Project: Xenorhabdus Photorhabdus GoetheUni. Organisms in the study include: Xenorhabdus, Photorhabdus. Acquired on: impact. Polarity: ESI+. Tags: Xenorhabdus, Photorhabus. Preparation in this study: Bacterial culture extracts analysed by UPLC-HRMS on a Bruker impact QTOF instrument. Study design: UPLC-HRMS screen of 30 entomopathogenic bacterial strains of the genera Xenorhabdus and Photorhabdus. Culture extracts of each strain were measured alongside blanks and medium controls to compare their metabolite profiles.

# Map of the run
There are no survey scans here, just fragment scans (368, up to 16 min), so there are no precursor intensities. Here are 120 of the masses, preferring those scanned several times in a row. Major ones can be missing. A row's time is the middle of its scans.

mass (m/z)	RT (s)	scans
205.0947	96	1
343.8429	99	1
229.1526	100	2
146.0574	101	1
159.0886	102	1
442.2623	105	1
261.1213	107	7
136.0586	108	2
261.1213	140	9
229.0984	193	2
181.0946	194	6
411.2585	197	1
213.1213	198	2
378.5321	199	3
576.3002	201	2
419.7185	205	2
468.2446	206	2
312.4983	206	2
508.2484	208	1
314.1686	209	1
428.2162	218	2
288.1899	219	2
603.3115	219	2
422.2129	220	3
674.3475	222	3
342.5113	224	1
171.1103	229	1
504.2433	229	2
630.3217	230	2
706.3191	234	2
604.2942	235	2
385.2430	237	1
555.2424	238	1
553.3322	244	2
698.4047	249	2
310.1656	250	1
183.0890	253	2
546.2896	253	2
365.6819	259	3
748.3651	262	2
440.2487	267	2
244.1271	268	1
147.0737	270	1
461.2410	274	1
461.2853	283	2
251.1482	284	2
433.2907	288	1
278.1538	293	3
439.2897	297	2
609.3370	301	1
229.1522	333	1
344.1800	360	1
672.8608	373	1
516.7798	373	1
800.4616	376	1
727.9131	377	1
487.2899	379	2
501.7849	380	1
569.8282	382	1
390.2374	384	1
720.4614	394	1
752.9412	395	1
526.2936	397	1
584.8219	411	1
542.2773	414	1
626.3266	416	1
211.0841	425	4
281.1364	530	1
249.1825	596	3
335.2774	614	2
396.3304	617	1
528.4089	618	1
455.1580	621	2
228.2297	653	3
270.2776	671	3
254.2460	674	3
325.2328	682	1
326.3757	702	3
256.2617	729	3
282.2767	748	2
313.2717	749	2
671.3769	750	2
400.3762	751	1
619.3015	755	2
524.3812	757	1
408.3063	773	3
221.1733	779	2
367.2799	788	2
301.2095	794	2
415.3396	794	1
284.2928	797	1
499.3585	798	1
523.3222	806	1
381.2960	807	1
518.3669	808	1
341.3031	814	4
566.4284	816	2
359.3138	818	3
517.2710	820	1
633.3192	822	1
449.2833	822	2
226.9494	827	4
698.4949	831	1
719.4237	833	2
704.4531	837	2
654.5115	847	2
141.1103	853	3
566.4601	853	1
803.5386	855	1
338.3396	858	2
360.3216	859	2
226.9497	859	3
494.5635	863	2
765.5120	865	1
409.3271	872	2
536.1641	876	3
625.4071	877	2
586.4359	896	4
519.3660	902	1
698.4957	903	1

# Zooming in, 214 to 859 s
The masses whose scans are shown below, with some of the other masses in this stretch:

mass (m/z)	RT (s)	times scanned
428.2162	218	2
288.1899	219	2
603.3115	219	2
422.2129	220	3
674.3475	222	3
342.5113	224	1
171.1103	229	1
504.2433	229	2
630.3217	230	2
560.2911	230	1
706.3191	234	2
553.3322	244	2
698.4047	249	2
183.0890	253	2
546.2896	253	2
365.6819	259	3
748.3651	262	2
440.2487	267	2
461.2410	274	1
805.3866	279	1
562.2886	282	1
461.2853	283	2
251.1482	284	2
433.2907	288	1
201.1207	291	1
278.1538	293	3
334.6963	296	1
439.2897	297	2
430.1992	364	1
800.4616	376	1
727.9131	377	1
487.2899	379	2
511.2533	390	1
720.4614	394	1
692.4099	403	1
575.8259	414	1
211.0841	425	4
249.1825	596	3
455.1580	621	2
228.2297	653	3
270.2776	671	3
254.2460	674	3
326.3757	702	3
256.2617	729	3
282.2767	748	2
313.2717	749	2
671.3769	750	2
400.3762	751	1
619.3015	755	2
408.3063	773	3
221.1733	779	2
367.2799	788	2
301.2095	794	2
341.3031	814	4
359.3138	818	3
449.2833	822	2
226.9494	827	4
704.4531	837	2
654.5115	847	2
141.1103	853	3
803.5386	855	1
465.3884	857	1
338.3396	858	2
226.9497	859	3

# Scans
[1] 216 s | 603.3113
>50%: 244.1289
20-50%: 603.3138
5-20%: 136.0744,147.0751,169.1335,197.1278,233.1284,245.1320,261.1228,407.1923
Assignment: [M+H]+ of C29H42N6O8; probably CC(C)C(N)C(=O)N1CCCC1C(=O)NC(Cc1ccc(O)cc1)C(=O)N1CCCC1C(=O)NC(CCC(N)=O)C(=O)O or a near isomer. Likely class: Polypeptides.
Annotated peaks: 603.3138 = C29H43N6O8+ (precursor) | 197.1278 = C10H17N2O2+ | 169.1335 = C9H17N2O+ | 147.0751 = C5H11N2O3+ | 136.0744 = C8H10NO+

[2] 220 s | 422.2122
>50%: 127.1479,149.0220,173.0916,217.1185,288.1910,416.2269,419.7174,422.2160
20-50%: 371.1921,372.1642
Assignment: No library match. No formula scored well. Low-mass fragments fit 127.1479 C9H19+.

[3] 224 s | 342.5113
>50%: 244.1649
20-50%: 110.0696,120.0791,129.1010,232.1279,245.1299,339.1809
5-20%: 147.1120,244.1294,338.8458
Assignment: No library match. No formula scored well.

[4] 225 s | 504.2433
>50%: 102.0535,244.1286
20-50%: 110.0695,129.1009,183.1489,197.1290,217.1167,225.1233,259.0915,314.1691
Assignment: Likely formula C24H33N5O7 ([M+H]+, ion C24H34N5O7+). Likely class: Polypeptides. This scan alone may not settle the call.
Annotated peaks: 217.1167 = C9H17N2O4+ | 197.1290 = C15H17+ | 183.1489 = C10H19N2O+ | 129.1009 = C6H13N2O+ | 110.0695 = C5H8N3+ | 102.0535 = C4H8NO2+
Structure candidates for C24H33N5O7 [M+H]+, most likely first: NC(=O)CCC(NC(=O)C1CCCN1C(=O)C(Cc1ccc(O)cc1)NC(=O)C1CCCN1)C(=O)O (in silico) (0.17) | other (0.83)

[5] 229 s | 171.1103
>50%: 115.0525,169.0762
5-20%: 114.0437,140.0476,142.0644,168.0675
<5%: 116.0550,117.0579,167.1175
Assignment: Tentative composition C8H15N2O2+. Much of the strong signal is not assigned to this ion.

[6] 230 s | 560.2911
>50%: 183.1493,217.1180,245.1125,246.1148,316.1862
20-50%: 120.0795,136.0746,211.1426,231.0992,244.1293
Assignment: Likely formula C24H41N5O10 ([M+H]+, ion C24H42N5O10+). Likely class: Polypeptides. This scan alone may not settle the call.
Annotated peaks: 246.1148 = C8H16N5O4+ | 231.0992 = C14H15O3+ | 211.1426 = C11H19N2O2+ | 183.1493 = C10H19N2O+ | 136.0746 = C8H10NO+ | 120.0795 = C8H10N+
Structure candidates for C24H41N5O10 [M+H]+, most likely first: CCC(C)C(NC(=O)C(CCC(=O)O)NC(=O)C(N)C(C)O)C(=O)N1CCCC1C(=O)NC(C(=O)O)C(C)O (in silico) (0.11) | CC(C)CC(NC(=O)C(CCC(=O)O)NC(=O)C(N)C(C)O)C(=O)N1CCCC1C(=O)NC(C(=O)O)C(C)O (in silico) (0.07) | other (0.82)

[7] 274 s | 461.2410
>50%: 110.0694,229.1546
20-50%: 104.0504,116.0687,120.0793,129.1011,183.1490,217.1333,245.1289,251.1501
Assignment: Likely formula C20H36N4O6S ([M+H]+, ion C20H37N4O6S+). Likely class: Carboxylic acids and derivatives. This scan alone may not settle the call.
Annotated peaks: 183.1490 = C10H19N2O+ | 129.1011 = C6H13N2O+ | 120.0793 = C8H10N+ | 116.0687 = C5H10NO2+ | 110.0694 = C5H8N3+ | 104.0504 = C4H10NS+
Structure candidates for C20H36N4O6S [M+H]+, most likely first: CCC(C)C(NC(=O)C1CCCN1C(=O)C(CCSC)NC(=O)C(N)C(C)O)C(=O)O (in silico) (0.10) | CSCCC(NC(=O)C(N)C(C)O)C(=O)N1CCCC1C(=O)NC(CC(C)C)C(=O)O (in silico) (0.05) | other (0.85)

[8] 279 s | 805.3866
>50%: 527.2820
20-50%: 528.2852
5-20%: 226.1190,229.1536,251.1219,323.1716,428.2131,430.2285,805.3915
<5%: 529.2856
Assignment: Likely formula C37H56N8O10S ([M+H]+, ion C37H57N8O10S+).
Annotated peaks: 805.3915 = C37H57N8O10S+ (precursor) | 229.1536 = C11H21N2O3+
Structure candidates for C37H56N8O10S [M+H]+, most likely first: CSCCC(N)C(=O)NC(Cc1ccccc1)C(=O)N1CCCC1C(=O)N1CCCC1C(=O)NC(CCC(N)=O)C(=O)NC(CO)C(=O)NC(C(=O)O)C(C)C (in silico) (0.21) | other (0.79)

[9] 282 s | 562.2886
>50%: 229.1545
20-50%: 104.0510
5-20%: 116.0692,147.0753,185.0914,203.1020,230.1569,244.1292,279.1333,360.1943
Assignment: Likely formula C24H43N5O8S ([M+H]+, ion C24H44N5O8S+).
Annotated peaks: 203.1020 = C8H15N2O4+ | 185.0914 = C8H13N2O3+ | 147.0753 = C5H11N2O3+ | 116.0692 = C5H10NO2+ | 104.0510 = C4H10NS+

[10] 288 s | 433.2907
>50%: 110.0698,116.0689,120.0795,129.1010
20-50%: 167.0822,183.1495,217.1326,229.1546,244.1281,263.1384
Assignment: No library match. No formula scored well. Low-mass fragments fit 116.0689 C5H10NO2+.

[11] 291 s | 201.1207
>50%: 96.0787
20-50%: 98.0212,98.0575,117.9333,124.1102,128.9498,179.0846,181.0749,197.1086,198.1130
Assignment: Tentative composition C9H17N2O3+. Possibly formed in the source. Much of the strong signal is not assigned to this ion.

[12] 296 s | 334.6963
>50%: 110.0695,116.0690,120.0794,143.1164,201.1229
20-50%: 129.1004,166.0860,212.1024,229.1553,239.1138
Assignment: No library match. No formula scored well. Low-mass fragments fit 116.0690 C5H10NO2+.

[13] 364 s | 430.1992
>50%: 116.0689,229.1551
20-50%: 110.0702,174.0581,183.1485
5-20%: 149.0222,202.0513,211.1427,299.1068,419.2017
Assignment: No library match. No formula scored well. Low-mass fragments fit 116.0689 C5H10NO2+.

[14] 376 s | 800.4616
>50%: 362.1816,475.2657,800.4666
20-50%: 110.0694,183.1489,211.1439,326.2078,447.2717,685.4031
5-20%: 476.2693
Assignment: Tentative composition C39H62N9O9+.
Annotated peaks: 800.4666 = C39H62N9O9+ (precursor) | 183.1489 = C10H19N2O+ | 110.0694 = C5H8N3+

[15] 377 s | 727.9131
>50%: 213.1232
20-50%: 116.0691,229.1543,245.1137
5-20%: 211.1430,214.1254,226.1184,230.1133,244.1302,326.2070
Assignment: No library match. No formula scored well. Low-mass fragments fit 116.0691 C5H10NO2+.

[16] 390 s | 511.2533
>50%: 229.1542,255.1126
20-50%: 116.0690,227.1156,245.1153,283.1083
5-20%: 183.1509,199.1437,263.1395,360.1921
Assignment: Likely formula C27H34N4O6 ([M+H]+, ion C27H35N4O6+). This scan alone may not settle the call.
Annotated peaks: 283.1083 = C16H15N2O3+ | 245.1153 = C15H17O3+ | 227.1156 = C14H15N2O+ | 199.1437 = C10H19N2O2+ | 116.0690 = C5H10NO2+

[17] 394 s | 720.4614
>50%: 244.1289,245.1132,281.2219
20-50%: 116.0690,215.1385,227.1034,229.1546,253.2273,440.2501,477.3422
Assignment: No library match. No formula scored well. Low-mass fragments fit 116.0690 C5H10NO2+.

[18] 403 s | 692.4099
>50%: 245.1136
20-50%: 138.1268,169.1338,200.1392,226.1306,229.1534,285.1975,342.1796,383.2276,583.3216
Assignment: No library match. No formula scored well. Low-mass fragments fit 169.1338 C9H17N2O+.

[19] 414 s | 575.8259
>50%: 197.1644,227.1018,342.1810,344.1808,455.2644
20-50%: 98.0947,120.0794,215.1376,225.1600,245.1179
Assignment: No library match. No formula scored well. Low-mass fragments fit 98.0947 C6H12N+.

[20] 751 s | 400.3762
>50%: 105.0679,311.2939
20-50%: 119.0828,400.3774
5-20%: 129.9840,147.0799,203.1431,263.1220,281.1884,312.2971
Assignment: Tentative composition C24H50NO3+.
Annotated peaks: 400.3774 = C24H50NO3+ (precursor) | 311.2939 = C20H39O2+ loss of C4H11NO | 119.0828 = C9H11+ | 105.0679 = C8H9+

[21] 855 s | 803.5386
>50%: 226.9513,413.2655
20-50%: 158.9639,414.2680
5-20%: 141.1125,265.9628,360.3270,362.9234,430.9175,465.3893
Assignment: Tentative composition C48H76NaO8+. Much of the strong signal is not assigned to this ion.

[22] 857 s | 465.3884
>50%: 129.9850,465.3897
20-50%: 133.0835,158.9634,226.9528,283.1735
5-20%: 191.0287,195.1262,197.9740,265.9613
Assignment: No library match. No formula scored well.

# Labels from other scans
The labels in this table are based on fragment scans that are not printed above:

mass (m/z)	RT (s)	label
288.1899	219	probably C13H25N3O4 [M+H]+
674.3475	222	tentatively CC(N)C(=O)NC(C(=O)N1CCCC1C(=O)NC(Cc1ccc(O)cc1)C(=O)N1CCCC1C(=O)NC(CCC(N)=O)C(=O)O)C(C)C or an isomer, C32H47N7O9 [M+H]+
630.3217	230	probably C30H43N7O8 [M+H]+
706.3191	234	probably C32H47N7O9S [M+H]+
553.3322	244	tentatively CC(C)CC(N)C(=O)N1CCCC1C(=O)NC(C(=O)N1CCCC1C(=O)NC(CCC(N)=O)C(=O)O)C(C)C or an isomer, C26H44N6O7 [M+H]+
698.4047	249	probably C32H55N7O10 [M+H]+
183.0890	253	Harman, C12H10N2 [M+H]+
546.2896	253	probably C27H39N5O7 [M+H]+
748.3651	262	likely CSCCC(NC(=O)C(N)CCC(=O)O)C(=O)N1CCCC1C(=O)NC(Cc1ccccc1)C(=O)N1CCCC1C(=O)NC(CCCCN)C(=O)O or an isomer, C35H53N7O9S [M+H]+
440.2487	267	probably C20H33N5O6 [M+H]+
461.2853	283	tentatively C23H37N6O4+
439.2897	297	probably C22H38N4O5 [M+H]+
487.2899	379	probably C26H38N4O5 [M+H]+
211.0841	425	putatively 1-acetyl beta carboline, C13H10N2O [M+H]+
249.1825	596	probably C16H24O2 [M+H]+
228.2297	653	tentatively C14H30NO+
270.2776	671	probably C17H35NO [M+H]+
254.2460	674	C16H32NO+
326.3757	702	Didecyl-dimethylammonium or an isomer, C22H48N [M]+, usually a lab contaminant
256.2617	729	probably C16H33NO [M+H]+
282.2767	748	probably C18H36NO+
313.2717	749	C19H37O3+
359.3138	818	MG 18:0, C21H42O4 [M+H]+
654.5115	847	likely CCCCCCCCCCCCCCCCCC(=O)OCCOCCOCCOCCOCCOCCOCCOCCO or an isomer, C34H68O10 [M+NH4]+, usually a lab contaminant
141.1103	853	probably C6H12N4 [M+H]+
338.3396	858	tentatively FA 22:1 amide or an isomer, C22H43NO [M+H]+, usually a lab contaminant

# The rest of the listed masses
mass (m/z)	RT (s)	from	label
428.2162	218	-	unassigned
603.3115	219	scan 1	likely CC(C)C(N)C(=O)N1CCCC1C(=O)NC(Cc1ccc(O)cc1)C(=O)N1CCCC1C(=O)NC(CCC(N)=O)C(=O)O or an isomer, C29H42N6O8 [M+H]+
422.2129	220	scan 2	unassigned
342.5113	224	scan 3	unassigned
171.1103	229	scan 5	tentatively C8H15N2O2+ (the spectrum may be mixed)
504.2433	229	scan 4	probably C24H33N5O7 [M+H]+
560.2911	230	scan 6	probably C24H41N5O10 [M+H]+
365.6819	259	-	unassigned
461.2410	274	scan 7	probably C20H36N4O6S [M+H]+
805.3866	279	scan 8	probably C37H56N8O10S [M+H]+
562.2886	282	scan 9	probably C24H43N5O8S [M+H]+
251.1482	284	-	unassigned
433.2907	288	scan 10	unassigned
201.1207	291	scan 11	tentatively C9H17N2O3+ (the spectrum may be mixed)
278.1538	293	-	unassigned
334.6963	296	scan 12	unassigned
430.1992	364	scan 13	unassigned
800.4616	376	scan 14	tentatively C39H62N9O9+
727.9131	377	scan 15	unassigned
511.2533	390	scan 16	probably C27H34N4O6 [M+H]+
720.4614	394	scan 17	unassigned
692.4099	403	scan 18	unassigned
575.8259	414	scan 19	unassigned
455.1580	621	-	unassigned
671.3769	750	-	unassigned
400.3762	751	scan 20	tentatively C24H50NO3+
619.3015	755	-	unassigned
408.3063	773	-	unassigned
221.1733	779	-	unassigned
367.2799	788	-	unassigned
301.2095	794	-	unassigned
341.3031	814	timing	probably [M+H-H2O]+ of the molecule that gives 359.3138 (MG 18:0)
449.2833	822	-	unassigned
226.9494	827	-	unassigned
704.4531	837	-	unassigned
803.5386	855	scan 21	tentatively C48H76NaO8+ (the spectrum may be mixed)
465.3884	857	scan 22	unassigned
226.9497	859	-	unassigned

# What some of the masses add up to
- At 818 s, 2 masses probably come from one molecule, MG 18:0 (C21H42O4): 359.3138 [M+H]+ and 341.3031 [M+H-H2O]+.